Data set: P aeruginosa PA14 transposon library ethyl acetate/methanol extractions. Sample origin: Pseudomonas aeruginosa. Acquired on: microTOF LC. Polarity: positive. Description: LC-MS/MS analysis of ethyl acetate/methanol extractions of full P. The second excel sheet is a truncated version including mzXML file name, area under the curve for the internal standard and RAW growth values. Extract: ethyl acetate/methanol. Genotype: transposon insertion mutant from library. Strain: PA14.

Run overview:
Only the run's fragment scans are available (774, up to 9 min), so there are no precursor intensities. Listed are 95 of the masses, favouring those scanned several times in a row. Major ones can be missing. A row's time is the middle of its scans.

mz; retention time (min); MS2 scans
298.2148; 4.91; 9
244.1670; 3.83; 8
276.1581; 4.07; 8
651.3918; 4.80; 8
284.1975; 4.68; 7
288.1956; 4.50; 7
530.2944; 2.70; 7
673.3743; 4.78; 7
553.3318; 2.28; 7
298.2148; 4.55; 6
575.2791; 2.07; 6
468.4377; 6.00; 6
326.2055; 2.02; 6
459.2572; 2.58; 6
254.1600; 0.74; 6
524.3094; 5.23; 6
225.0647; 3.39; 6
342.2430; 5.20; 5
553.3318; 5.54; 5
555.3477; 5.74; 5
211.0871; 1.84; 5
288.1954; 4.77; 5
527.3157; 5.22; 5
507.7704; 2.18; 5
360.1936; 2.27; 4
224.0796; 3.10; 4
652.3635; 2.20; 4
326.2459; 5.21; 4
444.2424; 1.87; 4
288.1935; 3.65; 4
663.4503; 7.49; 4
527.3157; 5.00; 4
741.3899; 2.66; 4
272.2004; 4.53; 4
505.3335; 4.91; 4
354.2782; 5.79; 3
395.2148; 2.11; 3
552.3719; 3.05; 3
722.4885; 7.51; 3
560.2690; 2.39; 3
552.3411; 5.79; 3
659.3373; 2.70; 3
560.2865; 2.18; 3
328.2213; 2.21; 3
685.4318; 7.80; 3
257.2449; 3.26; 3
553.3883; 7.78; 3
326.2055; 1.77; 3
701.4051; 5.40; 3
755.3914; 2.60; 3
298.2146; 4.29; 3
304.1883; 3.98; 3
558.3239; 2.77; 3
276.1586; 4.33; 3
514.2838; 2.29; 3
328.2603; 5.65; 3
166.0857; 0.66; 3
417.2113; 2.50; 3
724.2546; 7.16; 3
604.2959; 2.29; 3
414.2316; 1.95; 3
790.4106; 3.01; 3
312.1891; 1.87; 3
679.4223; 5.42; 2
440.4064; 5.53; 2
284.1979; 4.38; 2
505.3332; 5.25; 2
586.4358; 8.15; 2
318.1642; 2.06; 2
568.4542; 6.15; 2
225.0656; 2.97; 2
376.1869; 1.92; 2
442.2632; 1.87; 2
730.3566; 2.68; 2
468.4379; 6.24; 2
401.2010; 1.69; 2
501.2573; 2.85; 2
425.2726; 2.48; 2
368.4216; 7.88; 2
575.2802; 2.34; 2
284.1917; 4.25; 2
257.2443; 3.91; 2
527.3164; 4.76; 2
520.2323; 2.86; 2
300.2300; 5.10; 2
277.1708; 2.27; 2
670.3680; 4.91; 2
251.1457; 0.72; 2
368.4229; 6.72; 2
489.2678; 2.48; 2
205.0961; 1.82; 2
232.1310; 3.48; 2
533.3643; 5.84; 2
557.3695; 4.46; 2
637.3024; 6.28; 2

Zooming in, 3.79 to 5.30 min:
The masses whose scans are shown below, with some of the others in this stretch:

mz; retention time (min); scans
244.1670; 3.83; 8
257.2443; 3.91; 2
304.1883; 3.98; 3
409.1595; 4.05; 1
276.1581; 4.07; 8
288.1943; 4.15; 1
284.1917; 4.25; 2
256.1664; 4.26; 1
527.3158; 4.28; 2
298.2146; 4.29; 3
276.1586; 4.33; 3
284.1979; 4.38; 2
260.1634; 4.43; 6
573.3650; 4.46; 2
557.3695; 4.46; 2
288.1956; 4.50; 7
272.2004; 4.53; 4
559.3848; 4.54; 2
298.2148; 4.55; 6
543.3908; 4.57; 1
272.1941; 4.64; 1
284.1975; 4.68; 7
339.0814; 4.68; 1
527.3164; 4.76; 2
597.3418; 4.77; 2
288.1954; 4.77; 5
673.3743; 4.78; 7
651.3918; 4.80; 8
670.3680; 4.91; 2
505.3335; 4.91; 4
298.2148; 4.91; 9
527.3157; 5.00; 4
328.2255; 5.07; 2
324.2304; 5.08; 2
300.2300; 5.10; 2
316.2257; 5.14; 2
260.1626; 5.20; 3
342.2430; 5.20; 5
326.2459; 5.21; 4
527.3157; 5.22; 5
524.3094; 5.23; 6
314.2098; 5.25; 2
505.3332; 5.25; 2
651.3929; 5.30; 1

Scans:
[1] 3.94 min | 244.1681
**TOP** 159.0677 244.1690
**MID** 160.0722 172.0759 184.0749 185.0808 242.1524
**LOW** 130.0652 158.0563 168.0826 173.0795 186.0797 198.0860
[M+H]+ of C16H21NO, probably HHQ, CCCCCCCc1cc(=O)c2ccccc2[nH]1. Estimated probability 0.87. Class: Quinolines and derivatives.
Candidates for C16H21NO [M+H]+, with the chance of each:
  HHQ, CCCCCCCc1cc(=O)c2ccccc2[nH]1 87%
  none of these 13%
Peak formulas, by exact mass:
  244.1690 C16H22NO+ (precursor)
  172.0759 C11H10NO+ (C5H12 lost)
  130.0652 C9H8N+

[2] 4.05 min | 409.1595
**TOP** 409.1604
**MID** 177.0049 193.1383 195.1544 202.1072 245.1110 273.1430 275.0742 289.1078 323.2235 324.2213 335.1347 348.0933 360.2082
Ion formula probably C22H26NaO6+. This scan alone may not settle the call.

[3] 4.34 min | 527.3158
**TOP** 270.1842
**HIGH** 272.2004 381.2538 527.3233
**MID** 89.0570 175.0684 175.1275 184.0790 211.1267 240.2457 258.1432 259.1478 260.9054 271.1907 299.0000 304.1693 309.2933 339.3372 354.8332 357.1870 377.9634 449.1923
[M+Na]+ of C26H48O9; probably Rha-C10-C10, CCCCCCCC(CC(=O)O)OC(=O)CC(CCCCCCC)OC1OC(C)C(O)C(O)C1O or a near isomer. Estimated probability 0.77.

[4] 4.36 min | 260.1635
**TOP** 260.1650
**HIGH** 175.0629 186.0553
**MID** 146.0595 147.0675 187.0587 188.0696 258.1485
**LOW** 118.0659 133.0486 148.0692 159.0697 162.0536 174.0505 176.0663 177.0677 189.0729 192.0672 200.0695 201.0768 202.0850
Ion C16H22NO2+, likely [M+H]+ of C16H21NO2; structure open. Estimated probability 0.76.
Candidates for C16H21NO2 [M+H]+, with the chance of each:
  2-heptyl-3-hydroxy-4(1H)-Quinolone, CCCCCCCc1nc2ccccc2c(O)c1O 38%
  none of these 62%
Peak formulas, by exact mass:
  260.1650 C16H22NO2+ (precursor)
  202.0850 C12H12NO2+ (C4H10 lost)
  188.0696 C11H10NO2+ (C5H12 lost)
  146.0595 C9H8NO+

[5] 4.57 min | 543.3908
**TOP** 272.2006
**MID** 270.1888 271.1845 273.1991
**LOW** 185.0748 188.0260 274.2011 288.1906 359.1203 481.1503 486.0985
Ion formula probably C36H51N2O2+. Estimated probability 0.82.
Peak formulas, by exact mass:
  273.1991 C17H25N2O+
  272.2006 C18H26NO+

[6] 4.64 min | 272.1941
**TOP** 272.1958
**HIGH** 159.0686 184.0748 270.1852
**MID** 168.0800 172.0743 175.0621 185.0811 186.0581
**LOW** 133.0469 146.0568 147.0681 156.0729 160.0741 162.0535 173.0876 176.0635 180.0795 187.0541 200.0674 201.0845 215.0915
Probably not a sample metabolite as such: magnesium adduct ion, MgC13H27N3Na+. Estimated probability 0.73.

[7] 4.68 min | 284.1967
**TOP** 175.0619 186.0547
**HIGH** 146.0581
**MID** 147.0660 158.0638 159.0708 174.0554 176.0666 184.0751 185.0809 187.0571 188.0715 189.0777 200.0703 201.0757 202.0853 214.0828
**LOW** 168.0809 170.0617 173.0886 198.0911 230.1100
Probably not a sample metabolite as such: calcium adduct ion, CaC13H30N3O+. Estimated probability 0.91.

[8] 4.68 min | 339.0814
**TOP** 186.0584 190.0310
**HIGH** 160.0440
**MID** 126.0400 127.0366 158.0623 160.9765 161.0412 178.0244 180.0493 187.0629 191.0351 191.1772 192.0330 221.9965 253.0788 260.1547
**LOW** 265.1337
[M+H]+ of C15H18N2O3S2; best candidate, uncertain: Pyochelin Methyl Ester, COC(=O)C1CSC(C2CSC(c3ccccc3O)=N2)N1C. Estimated probability 0.52.
Candidates for C15H18N2O3S2 [M+H]+, with the chance of each:
  Pyochelin Methyl Ester, COC(=O)C1CSC(C2CSC(c3ccccc3O)=N2)N1C 52%
  Thiazostatin B, CN1C(C2CSC(c3ccccc3O)=N2)SCC1(C)C(=O)O 22%
  none of these 26%
Peak formulas, by exact mass:
  253.0788 C15H13N2S+
  190.0310 C10H8NOS+
  186.0584 C8H12NO2S+
  161.0412 C10H9S+
  160.0440 C6H10NO2S+
  158.0623 C7H12NOS+

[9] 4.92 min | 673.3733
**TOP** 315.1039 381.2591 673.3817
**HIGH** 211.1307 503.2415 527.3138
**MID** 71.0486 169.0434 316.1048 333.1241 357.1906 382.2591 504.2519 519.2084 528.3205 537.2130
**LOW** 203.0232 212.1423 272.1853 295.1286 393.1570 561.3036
Tentatively Rha-Rha-C10-C10, CCCCCCCC(CC(=O)O)OC(=O)CC(CCCCCCC)OC1OC(C)C(O)C(O)C1OC1OC(C)C(O)C(O)C1O or a related isomer (C32H58O13, [M+Na]+). Estimated probability 0.63.
Peak formulas, by exact mass:
  673.3817 C32H58NaO13+ (precursor)
  527.3138 C26H48NaO9+
  519.2084 C21H36NaO13+
  503.2415 C22H40NaO11+
  393.1570 C13H29O13+
  71.0486 C4H7O+

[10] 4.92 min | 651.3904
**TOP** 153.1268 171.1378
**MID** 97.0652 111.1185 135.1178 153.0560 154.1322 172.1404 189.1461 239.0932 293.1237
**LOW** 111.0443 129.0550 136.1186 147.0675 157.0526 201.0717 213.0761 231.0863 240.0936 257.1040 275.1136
Appears at about the same time as scan 9, and together they fit one molecule, C32H58O13, as [M+Na]+ there and [M+H]+ here. Tentatively Rha-Rha-C10-C10, CCCCCCCC(CC(=O)O)OC(=O)CC(CCCCCCC)OC1OC(C)C(O)C(O)C1OC1OC(C)C(O)C(O)C1O or a related isomer (C32H58O13, [M+H]+). Estimated probability 0.62. Class: Fatty Acyls.
Peak formulas, by exact mass:
  293.1237 C12H21O8+
  239.0932 C12H15O5+
  171.1378 C10H19O2+
  153.1268 C10H17O+
  153.0560 C8H9O3+
  135.1178 C10H15+
  111.1185 C8H15+
  97.0652 C6H9O+

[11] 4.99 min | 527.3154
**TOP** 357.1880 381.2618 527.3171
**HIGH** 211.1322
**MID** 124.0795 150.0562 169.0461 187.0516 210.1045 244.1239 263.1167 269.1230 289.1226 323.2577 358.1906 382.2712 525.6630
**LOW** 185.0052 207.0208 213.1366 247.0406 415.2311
Tentatively Rha-C10-C10, CCCCCCCC(CC(=O)O)OC(=O)CC(CCCCCCC)OC1OC(C)C(O)C(O)C1O or a related isomer (C26H48O9, [M+Na]+). Estimated probability 0.69.
Peak formulas, by exact mass:
  527.3171 C26H48NaO9+ (precursor)
  381.2618 C20H38NaO5+
  269.1230 C10H21O8+
  185.0052 C5H6NaO6+
  169.0461 C6H10NaO4+

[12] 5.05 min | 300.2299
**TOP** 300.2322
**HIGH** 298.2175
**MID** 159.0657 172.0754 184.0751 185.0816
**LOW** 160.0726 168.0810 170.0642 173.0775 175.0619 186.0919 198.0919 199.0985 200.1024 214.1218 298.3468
Composition C20H30NO+; not identified further.

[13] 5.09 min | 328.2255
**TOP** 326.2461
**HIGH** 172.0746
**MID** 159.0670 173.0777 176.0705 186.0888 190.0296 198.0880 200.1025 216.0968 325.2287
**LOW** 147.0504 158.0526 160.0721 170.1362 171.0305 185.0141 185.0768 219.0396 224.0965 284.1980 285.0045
Ion formula probably C21H30NO2+. This scan alone may not settle the call. Some main peaks are unassigned, so the spectrum may be mixed.

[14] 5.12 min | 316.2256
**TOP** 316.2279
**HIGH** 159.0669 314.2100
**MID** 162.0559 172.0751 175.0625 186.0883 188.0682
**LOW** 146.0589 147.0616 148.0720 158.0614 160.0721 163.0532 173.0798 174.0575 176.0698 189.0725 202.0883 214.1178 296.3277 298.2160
Ion C20H30NO2+, likely [M+H]+ of C20H29NO2; structure open. Estimated probability 0.97.
Candidates for C20H29NO2 [M+H]+, with the chance of each:
  1-hydroxy-2-undecylquinolin-4-one, CCCCCCCCCCCc1cc(=O)c2ccccc2n1O 50%
  3-hydroxy-2-undecyl-1H-quinolin-4-one, CCCCCCCCCCCc1[nH]c2ccccc2c(=O)c1O 7%
  2-decyl-1-hydroxy-3-methylquinolin-4-one, CCCCCCCCCCc1c(C)c(=O)c2ccccc2n1O 4%
  none of these 39%
Peak formulas, by exact mass:
  316.2279 C20H30NO2+ (precursor)
  298.2160 C20H28NO+ (H2O lost)
  202.0883 C12H12NO2+
  176.0698 C10H10NO2+
  172.0751 C11H10NO+
  163.0532 C13H7+
  162.0559 C9H8NO2+
  158.0614 C10H8NO+
  146.0589 C9H8NO+

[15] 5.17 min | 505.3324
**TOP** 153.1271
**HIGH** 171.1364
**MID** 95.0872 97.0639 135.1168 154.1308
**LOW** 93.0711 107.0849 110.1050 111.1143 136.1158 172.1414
[M+H]+ of C26H48O9; probably Rha-C10-C10, CCCCCCCC(CC(=O)O)OC(=O)CC(CCCCCCC)OC1OC(C)C(O)C(O)C1O or a near isomer. Estimated probability 0.78.
Peak formulas, by exact mass:
  171.1364 C10H19O2+
  153.1271 C10H17O+
  135.1168 C10H15+
  107.0849 C8H11+
  97.0639 C6H9O+
  95.0872 C7H11+

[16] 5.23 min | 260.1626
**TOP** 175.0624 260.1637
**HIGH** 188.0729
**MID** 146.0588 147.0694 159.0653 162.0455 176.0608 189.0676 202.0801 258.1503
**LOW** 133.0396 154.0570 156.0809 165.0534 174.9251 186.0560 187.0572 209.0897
Ion formula probably C16H22NO2+. This scan alone may not settle the call. Estimated probability 0.74.
Candidates for C16H21NO2 [M+H]+, with the chance of each:
  2-heptyl-3-hydroxy-4(1H)-Quinolone, CCCCCCCc1nc2ccccc2c(O)c1O 18%
  none of these 82%
Peak formulas, by exact mass:
  260.1637 C16H22NO2+ (precursor)
  146.0588 C9H8NO+

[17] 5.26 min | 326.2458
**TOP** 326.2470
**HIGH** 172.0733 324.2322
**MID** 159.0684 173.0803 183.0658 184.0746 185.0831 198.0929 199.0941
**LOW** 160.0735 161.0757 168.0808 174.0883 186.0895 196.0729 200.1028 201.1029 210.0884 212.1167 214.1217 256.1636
Ion C22H32NO+, likely [M+H]+ of C22H31NO; structure open.

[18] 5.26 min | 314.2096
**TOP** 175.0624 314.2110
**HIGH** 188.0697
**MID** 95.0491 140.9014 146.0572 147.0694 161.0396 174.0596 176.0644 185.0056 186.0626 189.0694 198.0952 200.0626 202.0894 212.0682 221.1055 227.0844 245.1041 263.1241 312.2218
Ion C20H28NO2+, likely [M+H]+ of C20H27NO2; structure open.

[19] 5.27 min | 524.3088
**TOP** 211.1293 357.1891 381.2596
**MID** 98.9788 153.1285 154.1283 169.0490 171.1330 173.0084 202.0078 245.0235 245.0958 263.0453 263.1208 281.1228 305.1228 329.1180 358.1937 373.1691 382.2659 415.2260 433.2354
Ion formula probably C24H46NO11+. This spectrum alone may not be enough to confirm it. Some main peaks are unassigned, so the spectrum may be mixed.

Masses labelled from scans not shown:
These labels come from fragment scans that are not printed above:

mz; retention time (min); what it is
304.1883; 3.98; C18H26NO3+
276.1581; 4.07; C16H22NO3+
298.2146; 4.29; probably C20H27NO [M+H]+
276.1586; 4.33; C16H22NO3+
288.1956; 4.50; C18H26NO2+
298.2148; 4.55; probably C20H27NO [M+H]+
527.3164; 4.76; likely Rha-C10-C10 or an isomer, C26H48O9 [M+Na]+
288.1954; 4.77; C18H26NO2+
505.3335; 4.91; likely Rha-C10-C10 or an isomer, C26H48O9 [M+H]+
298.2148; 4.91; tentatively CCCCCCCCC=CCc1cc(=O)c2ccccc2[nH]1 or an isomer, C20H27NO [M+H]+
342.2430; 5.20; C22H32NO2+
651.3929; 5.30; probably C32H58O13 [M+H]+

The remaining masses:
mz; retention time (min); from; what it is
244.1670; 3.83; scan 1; likely HHQ, C16H21NO [M+H]+
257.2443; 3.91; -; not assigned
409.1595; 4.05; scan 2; tentatively C22H26NaO6+
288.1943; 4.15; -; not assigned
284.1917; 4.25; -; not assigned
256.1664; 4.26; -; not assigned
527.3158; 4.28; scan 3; likely Rha-C10-C10 or an isomer, C26H48O9 [M+Na]+
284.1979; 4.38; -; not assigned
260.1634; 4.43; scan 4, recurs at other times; probably C16H21NO2 [M+H]+ (perhaps background, or a peak's tail)
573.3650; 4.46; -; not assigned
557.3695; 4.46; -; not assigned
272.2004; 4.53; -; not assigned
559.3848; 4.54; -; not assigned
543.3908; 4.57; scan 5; tentatively C36H51N2O2+
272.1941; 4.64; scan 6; probably a magnesium adduct ion
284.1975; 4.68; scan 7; probably a calcium adduct ion
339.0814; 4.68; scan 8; tentatively Pyochelin Methyl Ester, C15H18N2O3S2 [M+H]+
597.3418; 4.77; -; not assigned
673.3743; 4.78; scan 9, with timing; probably [M+Na]+ of the molecule that gives 651.3918 (tentatively Rha-Rha-C10-C10 or an isomer)
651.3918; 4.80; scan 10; tentatively Rha-Rha-C10-C10 or an isomer, C32H58O13 [M+H]+
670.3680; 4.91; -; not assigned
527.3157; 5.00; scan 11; tentatively Rha-C10-C10 or an isomer, C26H48O9 [M+Na]+
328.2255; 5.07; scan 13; tentatively C21H30NO2+ (the spectrum may be mixed)
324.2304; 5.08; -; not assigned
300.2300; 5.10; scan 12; probably C20H30NO+
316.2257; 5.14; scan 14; probably C20H29NO2 [M+H]+
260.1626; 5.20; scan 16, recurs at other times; tentatively C16H22NO2+ (perhaps background, or a peak's tail)
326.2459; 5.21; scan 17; probably C22H31NO [M+H]+
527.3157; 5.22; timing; probably [M+Na]+ of the molecule that gives 505.3332 (likely Rha-C10-C10 or an isomer)
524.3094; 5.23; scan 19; tentatively C24H46NO11+ (the spectrum may be mixed)
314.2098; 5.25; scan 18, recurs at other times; probably C20H27NO2 [M+H]+ (perhaps background, or a peak's tail)
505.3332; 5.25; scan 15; likely Rha-C10-C10 or an isomer, C26H48O9 [M+H]+

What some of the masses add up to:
- At 4.80 min, 2 masses probably come from one molecule, tentatively Rha-Rha-C10-C10 or an isomer (C32H58O13): 651.3918 [M+H]+ and 673.3743 [M+Na]+.
- At 5.25 min, 2 masses probably come from one molecule, likely Rha-C10-C10 or an isomer (C26H48O9): 505.3332 [M+H]+ and 527.3157 [M+Na]+.